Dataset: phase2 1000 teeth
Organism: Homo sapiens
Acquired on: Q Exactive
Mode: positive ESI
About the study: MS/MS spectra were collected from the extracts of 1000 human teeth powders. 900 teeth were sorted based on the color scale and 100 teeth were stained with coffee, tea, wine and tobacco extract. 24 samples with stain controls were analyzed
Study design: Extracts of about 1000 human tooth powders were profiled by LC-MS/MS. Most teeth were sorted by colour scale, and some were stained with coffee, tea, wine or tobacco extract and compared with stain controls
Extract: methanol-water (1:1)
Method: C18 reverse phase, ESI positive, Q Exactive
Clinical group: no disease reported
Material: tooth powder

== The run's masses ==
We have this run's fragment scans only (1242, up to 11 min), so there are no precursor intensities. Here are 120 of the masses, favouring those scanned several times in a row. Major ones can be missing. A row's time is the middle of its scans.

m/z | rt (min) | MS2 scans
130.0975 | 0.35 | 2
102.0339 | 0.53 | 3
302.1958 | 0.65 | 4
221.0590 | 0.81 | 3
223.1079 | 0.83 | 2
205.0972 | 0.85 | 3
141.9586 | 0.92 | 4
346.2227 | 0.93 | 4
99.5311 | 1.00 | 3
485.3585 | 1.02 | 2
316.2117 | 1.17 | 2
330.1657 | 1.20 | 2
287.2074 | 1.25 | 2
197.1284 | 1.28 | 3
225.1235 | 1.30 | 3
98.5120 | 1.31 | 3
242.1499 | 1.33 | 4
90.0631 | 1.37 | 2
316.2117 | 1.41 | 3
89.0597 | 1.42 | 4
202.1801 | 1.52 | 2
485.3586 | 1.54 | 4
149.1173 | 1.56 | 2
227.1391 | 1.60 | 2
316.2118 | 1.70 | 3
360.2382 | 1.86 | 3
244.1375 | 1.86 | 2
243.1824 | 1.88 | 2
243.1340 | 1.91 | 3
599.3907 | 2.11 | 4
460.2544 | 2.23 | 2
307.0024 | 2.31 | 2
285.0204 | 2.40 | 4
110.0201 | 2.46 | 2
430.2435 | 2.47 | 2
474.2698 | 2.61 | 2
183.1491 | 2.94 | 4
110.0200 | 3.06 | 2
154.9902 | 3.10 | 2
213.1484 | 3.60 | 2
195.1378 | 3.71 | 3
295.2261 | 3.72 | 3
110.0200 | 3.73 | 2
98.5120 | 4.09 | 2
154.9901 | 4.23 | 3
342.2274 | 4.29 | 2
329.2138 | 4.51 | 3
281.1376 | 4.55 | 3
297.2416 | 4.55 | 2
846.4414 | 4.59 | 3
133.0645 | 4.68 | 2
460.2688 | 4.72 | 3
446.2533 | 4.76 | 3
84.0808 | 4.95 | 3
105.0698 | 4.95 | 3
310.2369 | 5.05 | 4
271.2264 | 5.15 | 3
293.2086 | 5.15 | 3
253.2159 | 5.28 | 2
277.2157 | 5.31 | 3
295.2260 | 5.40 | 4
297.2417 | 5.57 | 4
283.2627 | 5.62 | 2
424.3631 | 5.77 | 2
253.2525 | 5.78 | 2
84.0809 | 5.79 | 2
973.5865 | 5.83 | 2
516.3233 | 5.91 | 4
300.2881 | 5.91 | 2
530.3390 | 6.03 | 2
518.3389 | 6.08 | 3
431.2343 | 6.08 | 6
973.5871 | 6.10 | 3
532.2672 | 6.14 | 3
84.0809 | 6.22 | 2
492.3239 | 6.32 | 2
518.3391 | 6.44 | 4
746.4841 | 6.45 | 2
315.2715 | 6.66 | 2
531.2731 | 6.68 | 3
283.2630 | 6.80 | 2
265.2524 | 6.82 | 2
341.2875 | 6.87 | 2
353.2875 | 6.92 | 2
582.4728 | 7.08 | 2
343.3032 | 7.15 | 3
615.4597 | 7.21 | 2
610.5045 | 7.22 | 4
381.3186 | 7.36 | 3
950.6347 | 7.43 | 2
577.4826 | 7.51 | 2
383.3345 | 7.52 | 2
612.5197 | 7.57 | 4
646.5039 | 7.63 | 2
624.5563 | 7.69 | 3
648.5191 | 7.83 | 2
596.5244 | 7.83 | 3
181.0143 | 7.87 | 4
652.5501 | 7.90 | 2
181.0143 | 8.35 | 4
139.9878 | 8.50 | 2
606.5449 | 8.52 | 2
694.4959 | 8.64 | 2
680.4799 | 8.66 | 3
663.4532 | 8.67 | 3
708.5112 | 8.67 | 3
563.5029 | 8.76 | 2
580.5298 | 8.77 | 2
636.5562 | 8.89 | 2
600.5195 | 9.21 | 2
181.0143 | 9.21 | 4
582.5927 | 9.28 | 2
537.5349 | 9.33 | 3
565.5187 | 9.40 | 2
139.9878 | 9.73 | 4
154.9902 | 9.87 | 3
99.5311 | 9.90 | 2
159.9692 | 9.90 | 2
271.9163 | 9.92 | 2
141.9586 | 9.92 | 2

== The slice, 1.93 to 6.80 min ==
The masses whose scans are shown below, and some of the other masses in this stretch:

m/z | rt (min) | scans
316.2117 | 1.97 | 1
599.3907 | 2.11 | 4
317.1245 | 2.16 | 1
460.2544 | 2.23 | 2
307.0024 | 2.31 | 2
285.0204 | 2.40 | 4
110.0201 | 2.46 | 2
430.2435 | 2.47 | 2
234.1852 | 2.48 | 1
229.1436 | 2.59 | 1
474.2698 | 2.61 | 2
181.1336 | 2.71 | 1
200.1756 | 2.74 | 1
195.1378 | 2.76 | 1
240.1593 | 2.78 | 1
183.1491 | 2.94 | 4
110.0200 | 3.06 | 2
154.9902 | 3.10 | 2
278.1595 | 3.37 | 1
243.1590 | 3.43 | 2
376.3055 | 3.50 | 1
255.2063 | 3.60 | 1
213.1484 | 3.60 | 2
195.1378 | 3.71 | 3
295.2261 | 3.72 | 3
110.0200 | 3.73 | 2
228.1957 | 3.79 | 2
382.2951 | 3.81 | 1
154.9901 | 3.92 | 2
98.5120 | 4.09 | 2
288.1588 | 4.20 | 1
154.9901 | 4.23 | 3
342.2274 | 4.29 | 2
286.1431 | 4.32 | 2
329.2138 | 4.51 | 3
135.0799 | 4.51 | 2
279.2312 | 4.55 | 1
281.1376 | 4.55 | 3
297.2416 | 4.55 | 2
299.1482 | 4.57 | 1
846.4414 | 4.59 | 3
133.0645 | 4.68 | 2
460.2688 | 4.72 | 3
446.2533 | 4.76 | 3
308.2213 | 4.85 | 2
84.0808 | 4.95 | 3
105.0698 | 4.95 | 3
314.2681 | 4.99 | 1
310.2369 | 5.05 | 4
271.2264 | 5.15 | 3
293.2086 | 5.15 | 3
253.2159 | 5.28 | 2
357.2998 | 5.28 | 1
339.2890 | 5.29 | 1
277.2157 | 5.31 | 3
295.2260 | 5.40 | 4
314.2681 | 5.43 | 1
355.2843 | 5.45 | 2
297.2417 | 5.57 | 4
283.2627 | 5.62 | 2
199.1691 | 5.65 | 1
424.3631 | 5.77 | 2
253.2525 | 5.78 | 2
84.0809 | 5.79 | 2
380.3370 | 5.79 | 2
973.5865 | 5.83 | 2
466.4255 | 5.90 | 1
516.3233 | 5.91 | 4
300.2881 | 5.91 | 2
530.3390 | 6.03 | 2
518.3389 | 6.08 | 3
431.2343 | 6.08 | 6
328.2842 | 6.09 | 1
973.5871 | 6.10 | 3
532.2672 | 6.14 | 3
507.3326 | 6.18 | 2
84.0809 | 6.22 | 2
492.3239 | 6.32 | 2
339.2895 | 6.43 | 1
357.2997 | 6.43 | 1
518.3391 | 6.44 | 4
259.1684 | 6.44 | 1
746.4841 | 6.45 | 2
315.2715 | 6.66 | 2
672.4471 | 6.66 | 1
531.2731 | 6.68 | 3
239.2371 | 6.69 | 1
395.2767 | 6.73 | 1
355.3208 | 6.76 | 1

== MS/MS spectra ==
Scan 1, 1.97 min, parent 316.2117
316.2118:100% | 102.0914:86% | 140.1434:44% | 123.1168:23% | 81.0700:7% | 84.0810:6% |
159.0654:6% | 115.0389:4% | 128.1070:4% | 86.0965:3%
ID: Ion C16H30NO5+, likely [M+H]+ of C16H29NO5; structure open. Estimated probability 0.99. Likely class: Fatty Acyls.
Candidates for C16H29NO5 [M+H]+, with the chance of each: COC(=O)CCC(=O)OCCN1C(C)(C)CC(O)CC1(C)C (0.50) | C=C(CC(=O)OC)OOCCN1C(C)(C)CC(O)CC1(C)C (0.06) | not listed (0.44)
Fragment ions: 81.0700 C6H9+ | 84.0810 C5H10N+ | 86.0965 C5H12N+ | 102.0914 C5H12NO+ | 115.0389 C5H7O3+ | 123.1168 C9H15+ | 128.1070 C7H14NO+ | 140.1434 C9H18N+ | 159.0654 C7H11O4+ | 316.2118 precursor

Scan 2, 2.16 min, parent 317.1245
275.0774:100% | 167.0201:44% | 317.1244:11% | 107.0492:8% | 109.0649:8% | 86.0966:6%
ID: Ion C15H17N4O4+, likely [M+H]+ of C15H16N4O4; structure open. Estimated probability 0.95.
Fragment ions: 86.0966 C5H12N+ | 107.0492 C7H7O+ | 109.0649 C7H9O+ | 167.0201 C5H3N4O3+ | 275.0774 C12H11N4O4+ (loss of C3H6) | 317.1244 precursor

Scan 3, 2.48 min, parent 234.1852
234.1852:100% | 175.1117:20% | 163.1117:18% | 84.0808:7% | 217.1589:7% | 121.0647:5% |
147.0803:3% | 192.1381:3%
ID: Ion C15H24NO+, likely [M+H]+ of C15H23NO; structure open. Estimated probability 0.99.
Fragment ions: 84.0808 C5H10N+ | 121.0647 C8H9O+ | 147.0803 C10H11O+ (loss of C5H13N) | 163.1117 C11H15O+ (loss of C4H9N) | 175.1117 C12H15O+ (loss of C3H9N) | 192.1381 C12H18NO+ (loss of C3H6) | 217.1589 C15H21O+ (loss of NH3) | 234.1852 precursor

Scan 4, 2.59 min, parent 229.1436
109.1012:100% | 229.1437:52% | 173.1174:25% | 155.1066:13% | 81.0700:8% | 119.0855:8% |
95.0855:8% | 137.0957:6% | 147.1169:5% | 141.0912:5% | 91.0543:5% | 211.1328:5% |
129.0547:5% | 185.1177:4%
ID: Ion C12H21O4+, likely [M+H]+ of C12H20O4; structure open. Estimated probability 0.91.
Fragment ions: 81.0700 C6H9+ | 91.0543 C7H7+ | 95.0855 C7H11+ | 109.1012 C8H13+ | 119.0855 C9H11+ | 129.0547 C6H9O3+ | 137.0957 C9H13O+ (loss of C3H8O3) | 141.0912 C8H13O2+ (loss of C4H8O2) | 147.1169 C11H15+ | 155.1066 C9H15O2+ (loss of C3H6O2) | 173.1174 C9H17O3+ (loss of C3H4O) | 185.1177 C10H17O3+ (loss of C2H4O) | 211.1328 C12H19O3+ (loss of H2O) | 229.1437 precursor

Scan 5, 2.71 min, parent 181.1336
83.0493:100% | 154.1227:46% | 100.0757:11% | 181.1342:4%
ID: The ion is C10H17N2O+. Estimated probability 1.00.
Candidates for C10H16N2O [M+H]+, with the chance of each: CC(C)C(C#N)NC(=O)C1(C)CC1 (0.13) | N-[(1S)-1-cyano-2-methylpropyl]-2-methylbut-2-enamide, CC=C(C)C(=O)NC(C#N)C(C)C (0.03) | not listed (0.84)
Fragment ions: 83.0493 C5H7O+ (loss of C5H10N2) | 100.0757 C5H10NO+ (loss of C5H7N) | 154.1227 C9H16NO+ (loss of HCN) | 181.1342 precursor

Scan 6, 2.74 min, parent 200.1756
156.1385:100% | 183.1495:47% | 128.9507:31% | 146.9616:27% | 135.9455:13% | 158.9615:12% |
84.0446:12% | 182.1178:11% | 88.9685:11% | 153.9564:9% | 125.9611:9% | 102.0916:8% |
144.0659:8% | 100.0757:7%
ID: The ion is C10H22N3O+. Estimated probability 0.97.
Fragment ions: 84.0446 C4H6NO+ | 100.0757 C5H10NO+ | 102.0916 C5H12NO+ (loss of C5H10N2) | 156.1385 C9H18NO+ (loss of CH4N2) | 183.1495 C10H19N2O+ (loss of NH3)

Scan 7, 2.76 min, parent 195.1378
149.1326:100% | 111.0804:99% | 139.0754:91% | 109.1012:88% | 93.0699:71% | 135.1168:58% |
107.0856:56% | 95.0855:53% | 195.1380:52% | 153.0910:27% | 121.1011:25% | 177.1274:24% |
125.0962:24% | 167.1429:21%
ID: The ion is C12H19O2+. Estimated probability 1.00.
Fragment ions: 93.0699 C7H9+ | 95.0855 C7H11+ | 107.0856 C8H11+ (loss of C4H8O2) | 109.1012 C8H13+ (loss of C4H6O2) | 111.0804 C7H11O+ (loss of C5H8O) | 121.1011 C9H13+ (loss of C3H6O2) | 125.0962 C8H13O+ (loss of C4H6O) | 135.1168 C10H15+ (loss of C2H4O2) | 139.0754 C8H11O2+ (loss of C4H8) | 149.1326 C11H17+ (loss of CH2O2) | 153.0910 C9H13O2+ (loss of C3H6) | 167.1429 C11H19O+ (loss of CO) | 177.1274 C12H17O+ (loss of H2O) | 195.1380 precursor

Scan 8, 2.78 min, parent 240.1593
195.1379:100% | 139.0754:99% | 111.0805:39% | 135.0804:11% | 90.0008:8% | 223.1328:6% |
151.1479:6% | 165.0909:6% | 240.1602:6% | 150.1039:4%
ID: Tentative composition C13H22NO3+. Estimated probability 0.72.
Fragment ions: 111.0805 C7H11O+ | 135.0804 C9H11O+ | 139.0754 C8H11O2+ | 151.1479 C11H19+ (loss of C2H3NO3) | 165.0909 C10H13O2+ (loss of C3H9NO) | 195.1379 C12H19O2+ (loss of CH3NO) | 223.1328 C13H19O3+ (loss of NH3) | 240.1602 precursor

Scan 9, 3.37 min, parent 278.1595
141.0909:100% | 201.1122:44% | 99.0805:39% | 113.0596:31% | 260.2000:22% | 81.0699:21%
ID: Ion C12H24NO6+, likely [M+NH4]+ of C12H20O6; structure open. Estimated probability 0.98.
Fragment ions: 81.0699 C6H9+ | 99.0805 C6H11O+ | 113.0596 C6H9O2+ | 141.0909 C8H13O2+ | 201.1122 C10H17O4+ (loss of C2H7NO2)

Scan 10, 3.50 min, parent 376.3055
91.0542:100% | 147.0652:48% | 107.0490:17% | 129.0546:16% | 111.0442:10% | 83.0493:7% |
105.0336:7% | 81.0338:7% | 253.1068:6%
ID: Formula C20H38O5 ([M+NH4]+), rings plus double bonds: 2. No structure assigned.
Fragment ions: 81.0338 C5H5O+ | 83.0493 C5H7O+ | 91.0542 C7H7+ | 105.0336 C7H5O+ | 107.0490 C7H7O+ | 111.0442 C6H7O2+ | 129.0546 C6H9O3+ | 147.0652 C6H11O4+

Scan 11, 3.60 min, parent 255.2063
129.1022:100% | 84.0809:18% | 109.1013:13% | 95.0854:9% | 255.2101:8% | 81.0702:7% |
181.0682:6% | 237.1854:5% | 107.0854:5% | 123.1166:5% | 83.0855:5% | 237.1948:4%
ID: The ion is C14H27N2O2+. Estimated probability 1.00. Likely class: Carboxylic acids and derivatives.
Fragment ions: 81.0702 C6H9+ | 83.0855 C6H11+ | 84.0809 C5H10N+ | 95.0854 C7H11+ | 107.0854 C8H11+ | 109.1013 C8H13+ | 123.1166 C9H15+ | 129.1022 C6H13N2O+

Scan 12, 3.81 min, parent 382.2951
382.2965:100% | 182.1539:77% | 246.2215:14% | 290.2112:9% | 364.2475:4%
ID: Candidate ion formulas, none certain: C22H40NO4+, score 0.89. Under C22H40NO4+: fragment formulas: 246.2215 C17H28N+, 182.1539 C11H20NO+. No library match.

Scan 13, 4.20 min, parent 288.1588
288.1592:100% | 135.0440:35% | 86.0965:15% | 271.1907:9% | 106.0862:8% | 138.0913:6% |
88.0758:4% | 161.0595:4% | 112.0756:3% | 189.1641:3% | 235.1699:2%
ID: C17H21NO3, [M+H]+: Piperanine or an isomer (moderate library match). O=C(C=CCCc1ccc2c(c1)OCO2)N1CCCCC1. Compound class: Organoheterocyclic compounds > Benzodioxoles.
Fragment ions: 86.0965 C5H12N+ | 88.0758 C4H10NO+ | 106.0862 C4H12NO2+ | 112.0756 C6H10NO+ | 135.0440 C8H7O2+ | 138.0913 C8H12NO+ | 161.0595 C10H9O2+ | 288.1592 precursor

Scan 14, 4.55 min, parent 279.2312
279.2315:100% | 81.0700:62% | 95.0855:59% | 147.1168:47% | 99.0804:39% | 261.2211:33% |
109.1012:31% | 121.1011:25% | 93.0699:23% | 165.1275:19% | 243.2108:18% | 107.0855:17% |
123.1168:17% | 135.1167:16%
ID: The ion is C18H31O2+. Estimated probability 1.00.
Fragment ions: 81.0700 C6H9+ | 93.0699 C7H9+ | 95.0855 C7H11+ | 99.0804 C6H11O+ | 107.0855 C8H11+ | 109.1012 C8H13+ | 121.1011 C9H13+ | 123.1168 C9H15+ | 135.1167 C10H15+ | 147.1168 C11H15+ | 165.1275 C11H17O+ | 243.2108 C18H27+ (loss of 2 H2O) | 261.2211 C18H29O+ (loss of H2O) | 279.2315 precursor

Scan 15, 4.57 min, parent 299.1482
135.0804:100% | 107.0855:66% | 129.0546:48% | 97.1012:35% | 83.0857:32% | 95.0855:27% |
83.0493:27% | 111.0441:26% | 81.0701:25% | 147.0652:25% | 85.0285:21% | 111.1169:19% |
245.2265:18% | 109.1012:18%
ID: Ion C15H23O6+, likely [M+H]+ of C15H22O6; structure open. Estimated probability 0.88.
Candidates for C15H22O6 [M+H]+, with the chance of each: Cc1ccc(C2OCC(O)C(C(O)C(O)CO)O2)cc1C (0.10) | Cc1ccc(C2OC(CO)C(O)C(C(O)CO)O2)cc1C (0.08) | Cc1ccc(C2OCC(O)C(C(O)C(O)CO)O2)c(C)c1 (0.06) | not listed (0.76)
Fragment ions: 81.0701 C6H9+ | 83.0493 C5H7O+ | 83.0857 C6H11+ | 85.0285 C4H5O2+ | 95.0855 C7H11+ | 97.1012 C7H13+ | 107.0855 C8H11+ | 109.1012 C8H13+ | 111.0441 C6H7O2+ | 111.1169 C8H15+ | 129.0546 C6H9O3+ | 135.0804 C9H11O+ | 147.0652 C6H11O4+

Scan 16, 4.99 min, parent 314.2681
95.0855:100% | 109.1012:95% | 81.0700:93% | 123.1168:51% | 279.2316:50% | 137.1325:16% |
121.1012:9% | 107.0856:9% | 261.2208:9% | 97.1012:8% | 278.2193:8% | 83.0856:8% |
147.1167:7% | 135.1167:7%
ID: Tentatively the lipid FA 18:2;O (C18H32O3, [M+NH4]+). Estimated probability 0.64.
Fragment ions: 81.0700 C6H9+ | 83.0856 C6H11+ | 95.0855 C7H11+ | 97.1012 C7H13+ | 107.0856 C8H11+ | 109.1012 C8H13+ | 121.1012 C9H13+ | 123.1168 C9H15+ | 135.1167 C10H15+ | 137.1325 C10H17+ | 147.1167 C11H15+ | 261.2208 C18H29O+ (loss of 2 H2O + NH3) | 279.2316 C18H31O2+ (loss of H2O + NH3)

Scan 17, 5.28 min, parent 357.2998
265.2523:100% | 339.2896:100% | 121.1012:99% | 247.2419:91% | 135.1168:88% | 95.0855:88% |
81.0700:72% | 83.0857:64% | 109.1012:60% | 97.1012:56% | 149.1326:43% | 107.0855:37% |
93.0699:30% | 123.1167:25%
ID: MG 18:1, C21H40O4, [M+H]+ (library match). Double-bond position and branching are not determined. (monoacylglycerol).
Fragment ions: 81.0700 C6H9+ | 83.0857 C6H11+ | 93.0699 C7H9+ | 95.0855 C7H11+ | 97.1012 C7H13+ | 107.0855 C8H11+ | 109.1012 C8H13+ | 121.1012 C9H13+ | 123.1167 C9H15+ | 135.1168 C10H15+ | 149.1326 C11H17+ | 247.2419 C18H31+ | 265.2523 C18H33O+ (loss of C3H8O3) | 339.2896 C21H39O3+ (loss of H2O)

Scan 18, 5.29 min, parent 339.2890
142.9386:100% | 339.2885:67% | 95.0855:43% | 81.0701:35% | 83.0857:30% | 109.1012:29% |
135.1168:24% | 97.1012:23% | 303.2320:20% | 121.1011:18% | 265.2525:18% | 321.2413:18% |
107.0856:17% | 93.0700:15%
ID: Comes out with scan 17, and the two masses fit one molecule, C21H40O4, as [M+H]+ there and [M+H-H2O]+ here. That would make the ion C21H39O3+.
Fragment ions: 81.0701 C6H9+ | 83.0857 C6H11+ | 93.0700 C7H9+ | 95.0855 C7H11+ | 97.1012 C7H13+ | 107.0856 C8H11+ | 109.1012 C8H13+ | 121.1011 C9H13+ | 135.1168 C10H15+ | 265.2525 C18H33O+ (loss of C3H6O2) | 339.2885 precursor

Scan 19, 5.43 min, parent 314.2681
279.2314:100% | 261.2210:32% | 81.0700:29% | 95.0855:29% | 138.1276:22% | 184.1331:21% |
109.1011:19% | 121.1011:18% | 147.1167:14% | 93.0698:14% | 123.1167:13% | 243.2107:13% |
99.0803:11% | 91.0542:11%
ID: The ion is C18H36NO3+. Estimated probability 1.00.
Fragment ions: 81.0700 C6H9+ | 91.0542 C7H7+ | 93.0698 C7H9+ | 95.0855 C7H11+ | 99.0803 C6H11O+ | 109.1011 C8H13+ | 121.1011 C9H13+ | 123.1167 C9H15+ | 147.1167 C11H15+ | 184.1331 C10H18NO2+ | 243.2107 C18H27+ | 261.2210 C18H29O+ (loss of 2 H2O + NH3) | 279.2314 C18H31O2+ (loss of H2O + NH3)

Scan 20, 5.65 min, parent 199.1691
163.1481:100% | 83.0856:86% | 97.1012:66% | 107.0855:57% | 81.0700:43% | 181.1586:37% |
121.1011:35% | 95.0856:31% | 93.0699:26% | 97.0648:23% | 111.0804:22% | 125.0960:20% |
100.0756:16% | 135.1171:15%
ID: [M+H]+ of C12H22O2: 5-Dodecanolide, CCCCCCCC1CCCC(=O)O1, or an isomer much like it. Estimated probability 0.95.
Candidates for C12H22O2 [M+H]+, with the chance of each: 5-Dodecanolide, CCCCCCCC1CCCC(=O)O1 (0.35) | gamma-Dodecalactone, CCCCCCCCC1CCC(=O)O1 (0.05) | 7-Hexyloxepan-2-one, CCCCCCC1CCCCC(=O)O1 (0.05) | not listed (0.55)
Fragment ions: 81.0700 C6H9+ | 83.0856 C6H11+ | 93.0699 C7H9+ | 95.0856 C7H11+ | 97.0648 C6H9O+ | 97.1012 C7H13+ | 107.0855 C8H11+ | 111.0804 C7H11O+ (loss of C5H12O) | 121.1011 C9H13+ | 125.0960 C8H13O+ (loss of C4H10O) | 135.1171 C10H15+ | 163.1481 C12H19+ (loss of 2 H2O) | 181.1586 C12H21O+ (loss of H2O)

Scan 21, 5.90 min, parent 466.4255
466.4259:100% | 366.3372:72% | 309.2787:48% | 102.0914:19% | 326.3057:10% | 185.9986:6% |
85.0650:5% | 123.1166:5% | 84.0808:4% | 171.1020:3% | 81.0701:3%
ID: Ion C29H56NO3+, likely [M+H]+ of C29H55NO3; structure open. Estimated probability 0.97. Likely class: Fatty Acyls.
Candidates for C29H55NO3 [M+H]+, with the chance of each: CCCCCCCCC=CCCCCCCCC(=O)OCCN1C(C)(C)CC(O)CC1(C)C (in silico) (0.17) | not listed (0.83)
Fragment ions: 81.0701 C6H9+ | 84.0808 C5H10N+ | 85.0650 C5H9O+ | 102.0914 C5H12NO+ | 123.1166 C9H15+ | 171.1020 C9H15O3+ | 309.2787 C20H37O2+ | 326.3057 C20H40NO2+ | 366.3372 C23H44NO2+ | 466.4259 precursor

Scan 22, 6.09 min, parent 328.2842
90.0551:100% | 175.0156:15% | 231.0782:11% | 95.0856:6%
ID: C19H37NO3, [M+H]+: Ala-C16:0 or an isomer (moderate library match). CCCCCCCCCCCCCCCC(=O)NC(C)C(=O)O Chain isomers are possible.
Fragment ions: 90.0551 C3H8NO2+ | 95.0856 C7H11+

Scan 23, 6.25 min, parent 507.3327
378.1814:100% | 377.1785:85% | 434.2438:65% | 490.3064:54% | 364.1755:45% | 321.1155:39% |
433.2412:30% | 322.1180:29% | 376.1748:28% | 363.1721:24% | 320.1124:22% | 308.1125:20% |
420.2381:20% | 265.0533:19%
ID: Mass differences fit NH3 to 490.3064. No formula scored well. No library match.

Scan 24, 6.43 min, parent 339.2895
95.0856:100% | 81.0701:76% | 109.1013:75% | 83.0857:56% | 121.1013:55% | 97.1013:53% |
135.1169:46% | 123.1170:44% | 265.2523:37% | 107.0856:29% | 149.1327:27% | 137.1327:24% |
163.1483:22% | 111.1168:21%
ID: The ion is C21H39O3+. Estimated probability 1.00. Likely class: Glycerolipids.
Fragment ions: 81.0701 C6H9+ | 83.0857 C6H11+ | 95.0856 C7H11+ | 97.1013 C7H13+ | 107.0856 C8H11+ | 109.1013 C8H13+ | 111.1168 C8H15+ | 121.1013 C9H13+ | 123.1170 C9H15+ | 135.1169 C10H15+ | 137.1327 C10H17+ | 149.1327 C11H17+ | 163.1483 C12H19+ | 265.2523 C18H33O+ (loss of C3H6O2)

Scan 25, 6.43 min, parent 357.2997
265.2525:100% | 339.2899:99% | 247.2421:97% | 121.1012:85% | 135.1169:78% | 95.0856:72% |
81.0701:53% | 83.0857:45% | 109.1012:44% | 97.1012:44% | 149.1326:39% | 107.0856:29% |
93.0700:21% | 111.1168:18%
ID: [M+H]+ of MG 18:1, C21H40O4; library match, given at the level the spectrum supports.
Fragment ions: 81.0701 C6H9+ | 83.0857 C6H11+ | 93.0700 C7H9+ | 95.0856 C7H11+ | 97.1012 C7H13+ | 107.0856 C8H11+ | 109.1012 C8H13+ | 111.1168 C8H15+ | 121.1012 C9H13+ | 135.1169 C10H15+ | 149.1326 C11H17+ | 247.2421 C18H31+ | 265.2525 C18H33O+ (loss of C3H8O3) | 339.2899 C21H39O3+ (loss of H2O)

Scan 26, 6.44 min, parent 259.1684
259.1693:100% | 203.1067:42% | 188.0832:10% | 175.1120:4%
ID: The ion is C17H23O2+. Possibly formed in the source. Estimated probability 0.99.
Fragment ions: 175.1120 C12H15O+ (loss of C5H8O) | 188.0832 C12H12O2+• | 203.1067 C13H15O2+ (loss of C4H8) | 259.1693 precursor

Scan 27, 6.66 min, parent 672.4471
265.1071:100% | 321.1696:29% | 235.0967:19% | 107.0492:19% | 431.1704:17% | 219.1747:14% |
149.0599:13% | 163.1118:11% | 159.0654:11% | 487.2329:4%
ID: Ion C39H62NO8+, likely [M+NH4]+ of C39H58O8; structure open. Estimated probability 0.90. Likely class: Benzene and substituted derivatives.
Fragment ions: 107.0492 C7H7O+ | 149.0599 C9H9O2+ | 159.0654 C7H11O4+ | 163.1118 C11H15O+ | 219.1747 C15H23O+ | 235.0967 C13H15O4+ | 265.1071 C14H17O5+ | 321.1696 C18H25O5+ | 431.1704 C23H27O8+ | 487.2329 C27H35O8+

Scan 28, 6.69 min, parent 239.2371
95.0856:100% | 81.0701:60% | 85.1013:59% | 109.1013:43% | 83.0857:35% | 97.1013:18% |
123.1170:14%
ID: The ion is C16H31O+. Estimated probability 1.00. Likely class: Fatty Acyls.
Fragment ions: 81.0701 C6H9+ | 83.0857 C6H11+ | 85.1013 C6H13+ | 95.0856 C7H11+ | 97.1013 C7H13+ | 109.1013 C8H13+ | 123.1170 C9H15+

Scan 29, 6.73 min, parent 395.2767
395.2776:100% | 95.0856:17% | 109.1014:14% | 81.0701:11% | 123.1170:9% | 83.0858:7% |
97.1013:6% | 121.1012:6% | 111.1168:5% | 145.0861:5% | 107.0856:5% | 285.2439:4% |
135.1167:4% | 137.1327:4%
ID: Tentative composition C21H40NaO5+. Another ion of the same compound would help confirm this. Estimated probability 0.61.
Fragment ions: 81.0701 C6H9+ | 83.0858 C6H11+ | 95.0856 C7H11+ | 97.1013 C7H13+ | 107.0856 C8H11+ | 109.1014 C8H13+ | 111.1168 C8H15+ | 121.1012 C9H13+ | 123.1170 C9H15+ | 135.1167 C10H15+ | 137.1327 C10H17+ | 145.0861 C7H13O3+ | 285.2439 C17H33O3+ | 395.2776 precursor

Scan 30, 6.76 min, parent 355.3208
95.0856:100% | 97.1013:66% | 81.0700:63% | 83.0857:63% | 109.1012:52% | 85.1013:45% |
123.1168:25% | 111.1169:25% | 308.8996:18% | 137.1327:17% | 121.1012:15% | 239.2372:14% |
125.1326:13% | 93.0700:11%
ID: The ion is C22H43O3+. Estimated probability 0.99.
Fragment ions: 81.0700 C6H9+ | 83.0857 C6H11+ | 85.1013 C6H13+ | 93.0700 C7H9+ | 95.0856 C7H11+ | 97.1013 C7H13+ | 109.1012 C8H13+ | 111.1169 C8H15+ | 121.1012 C9H13+ | 123.1168 C9H15+ | 125.1326 C9H17+ | 137.1327 C10H17+ | 239.2372 C16H31O+

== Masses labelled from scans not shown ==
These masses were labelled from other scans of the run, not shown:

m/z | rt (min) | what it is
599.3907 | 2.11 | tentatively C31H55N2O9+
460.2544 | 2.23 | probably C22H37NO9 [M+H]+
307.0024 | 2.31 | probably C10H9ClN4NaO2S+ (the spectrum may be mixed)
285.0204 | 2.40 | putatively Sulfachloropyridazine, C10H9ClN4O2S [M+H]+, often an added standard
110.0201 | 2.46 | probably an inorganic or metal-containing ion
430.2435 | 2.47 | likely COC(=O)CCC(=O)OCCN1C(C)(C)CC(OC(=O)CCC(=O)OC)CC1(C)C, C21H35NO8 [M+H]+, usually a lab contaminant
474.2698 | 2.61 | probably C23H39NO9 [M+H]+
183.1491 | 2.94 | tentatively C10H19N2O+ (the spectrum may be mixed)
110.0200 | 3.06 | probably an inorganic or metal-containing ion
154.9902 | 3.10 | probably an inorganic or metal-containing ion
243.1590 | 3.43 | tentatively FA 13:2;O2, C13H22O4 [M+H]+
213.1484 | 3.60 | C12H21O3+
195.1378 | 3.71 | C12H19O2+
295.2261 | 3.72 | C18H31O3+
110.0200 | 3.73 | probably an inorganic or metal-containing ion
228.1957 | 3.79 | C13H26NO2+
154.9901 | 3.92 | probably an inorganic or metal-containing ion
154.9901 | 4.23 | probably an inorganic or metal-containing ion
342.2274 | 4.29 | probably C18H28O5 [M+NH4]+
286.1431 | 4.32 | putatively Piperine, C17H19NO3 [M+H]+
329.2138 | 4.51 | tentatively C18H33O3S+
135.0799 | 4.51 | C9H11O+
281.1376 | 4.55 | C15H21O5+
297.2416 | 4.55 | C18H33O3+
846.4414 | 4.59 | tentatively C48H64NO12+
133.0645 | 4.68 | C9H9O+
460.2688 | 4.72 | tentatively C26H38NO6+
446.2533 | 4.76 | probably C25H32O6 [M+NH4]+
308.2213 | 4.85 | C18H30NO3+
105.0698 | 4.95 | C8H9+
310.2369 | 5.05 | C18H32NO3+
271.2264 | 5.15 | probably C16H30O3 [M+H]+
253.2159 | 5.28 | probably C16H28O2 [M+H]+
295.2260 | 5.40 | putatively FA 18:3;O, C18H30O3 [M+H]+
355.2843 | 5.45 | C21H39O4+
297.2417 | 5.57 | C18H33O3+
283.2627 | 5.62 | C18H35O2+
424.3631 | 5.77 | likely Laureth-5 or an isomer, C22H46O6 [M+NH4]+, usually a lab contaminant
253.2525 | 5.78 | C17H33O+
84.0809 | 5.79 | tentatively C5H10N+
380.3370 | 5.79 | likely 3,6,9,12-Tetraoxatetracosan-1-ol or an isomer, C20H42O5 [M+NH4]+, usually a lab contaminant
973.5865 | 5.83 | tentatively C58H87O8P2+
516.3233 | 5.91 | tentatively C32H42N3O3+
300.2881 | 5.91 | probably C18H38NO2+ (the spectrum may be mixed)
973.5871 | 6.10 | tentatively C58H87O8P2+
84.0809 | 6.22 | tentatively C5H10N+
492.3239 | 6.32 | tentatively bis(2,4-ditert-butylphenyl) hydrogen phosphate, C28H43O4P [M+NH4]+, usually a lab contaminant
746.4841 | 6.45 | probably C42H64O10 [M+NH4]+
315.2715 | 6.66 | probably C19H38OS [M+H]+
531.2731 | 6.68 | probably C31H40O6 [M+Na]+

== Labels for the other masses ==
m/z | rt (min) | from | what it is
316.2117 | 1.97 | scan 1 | probably C16H29NO5 [M+H]+
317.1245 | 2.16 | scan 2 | probably C15H16N4O4 [M+H]+
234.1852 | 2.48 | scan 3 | probably C15H23NO [M+H]+
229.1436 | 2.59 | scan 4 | probably C12H20O4 [M+H]+
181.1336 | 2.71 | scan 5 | C10H17N2O+
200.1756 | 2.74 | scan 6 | C10H22N3O+
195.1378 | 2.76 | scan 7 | C12H19O2+
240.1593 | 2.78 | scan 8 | tentatively C13H22NO3+
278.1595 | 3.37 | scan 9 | probably C12H20O6 [M+NH4]+
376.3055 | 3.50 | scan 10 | probably C20H38O5 [M+NH4]+
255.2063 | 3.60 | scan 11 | C14H27N2O2+
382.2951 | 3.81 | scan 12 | unassigned
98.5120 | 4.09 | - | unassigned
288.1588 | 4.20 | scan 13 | tentatively Piperanine or an isomer, C17H21NO3 [M+H]+
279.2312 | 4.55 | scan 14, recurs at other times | C18H31O2+ (perhaps background, or a peak's tail)
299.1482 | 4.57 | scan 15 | probably C15H22O6 [M+H]+
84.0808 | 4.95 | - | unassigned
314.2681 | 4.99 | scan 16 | tentatively FA 18:2;O, C18H32O3 [M+NH4]+
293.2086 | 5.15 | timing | probably [M+Na]+ of the molecule that gives 271.2264 (C16H30O3)
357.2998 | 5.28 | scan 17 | putatively MG 18:1, C21H40O4 [M+H]+
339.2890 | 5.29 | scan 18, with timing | probably [M+H-H2O]+ of the molecule that gives 357.2998 (putatively MG 18:1)
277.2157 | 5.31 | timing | probably [M+H-H2O]+ of the molecule that gives 295.2260 (putatively FA 18:3;O)
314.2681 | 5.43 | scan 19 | C18H36NO3+
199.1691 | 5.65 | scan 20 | 5-Dodecanolide or an isomer, C12H22O2 [M+H]+
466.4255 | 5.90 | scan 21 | probably C29H55NO3 [M+H]+
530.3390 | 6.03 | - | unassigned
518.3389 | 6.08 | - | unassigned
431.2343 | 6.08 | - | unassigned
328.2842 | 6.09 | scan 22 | tentatively Ala-C16:0 or an isomer, C19H37NO3 [M+H]+
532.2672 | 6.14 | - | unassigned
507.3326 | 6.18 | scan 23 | unassigned
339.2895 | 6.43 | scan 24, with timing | probably [M+H-H2O]+ of the molecule that gives 357.2997 (putatively MG 18:1)
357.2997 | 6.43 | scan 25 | putatively MG 18:1, C21H40O4 [M+H]+
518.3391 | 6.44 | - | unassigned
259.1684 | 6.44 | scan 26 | C17H23O2+
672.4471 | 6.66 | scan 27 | probably C39H58O8 [M+NH4]+
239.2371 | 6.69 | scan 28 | C16H31O+
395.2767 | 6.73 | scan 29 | tentatively C21H40NaO5+
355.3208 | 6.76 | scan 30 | C22H43O3+

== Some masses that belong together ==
- At 5.15 min, 2 masses probably come from one molecule, C16H30O3: 271.2264 [M+H]+ and 293.2086 [M+Na]+.
- At 5.28 min, 2 masses probably come from one molecule, putatively MG 18:1 (C21H40O4): 357.2998 [M+H]+ and 339.2890 [M+H-H2O]+.
- At 5.40 min, 2 masses probably come from one molecule, putatively FA 18:3;O (C18H30O3): 295.2260 [M+H]+ and 277.2157 [M+H-H2O]+.
- At 6.43 min, 2 masses probably come from one molecule, putatively MG 18:1 (C21H40O4): 357.2997 [M+H]+ and 339.2895 [M+H-H2O]+.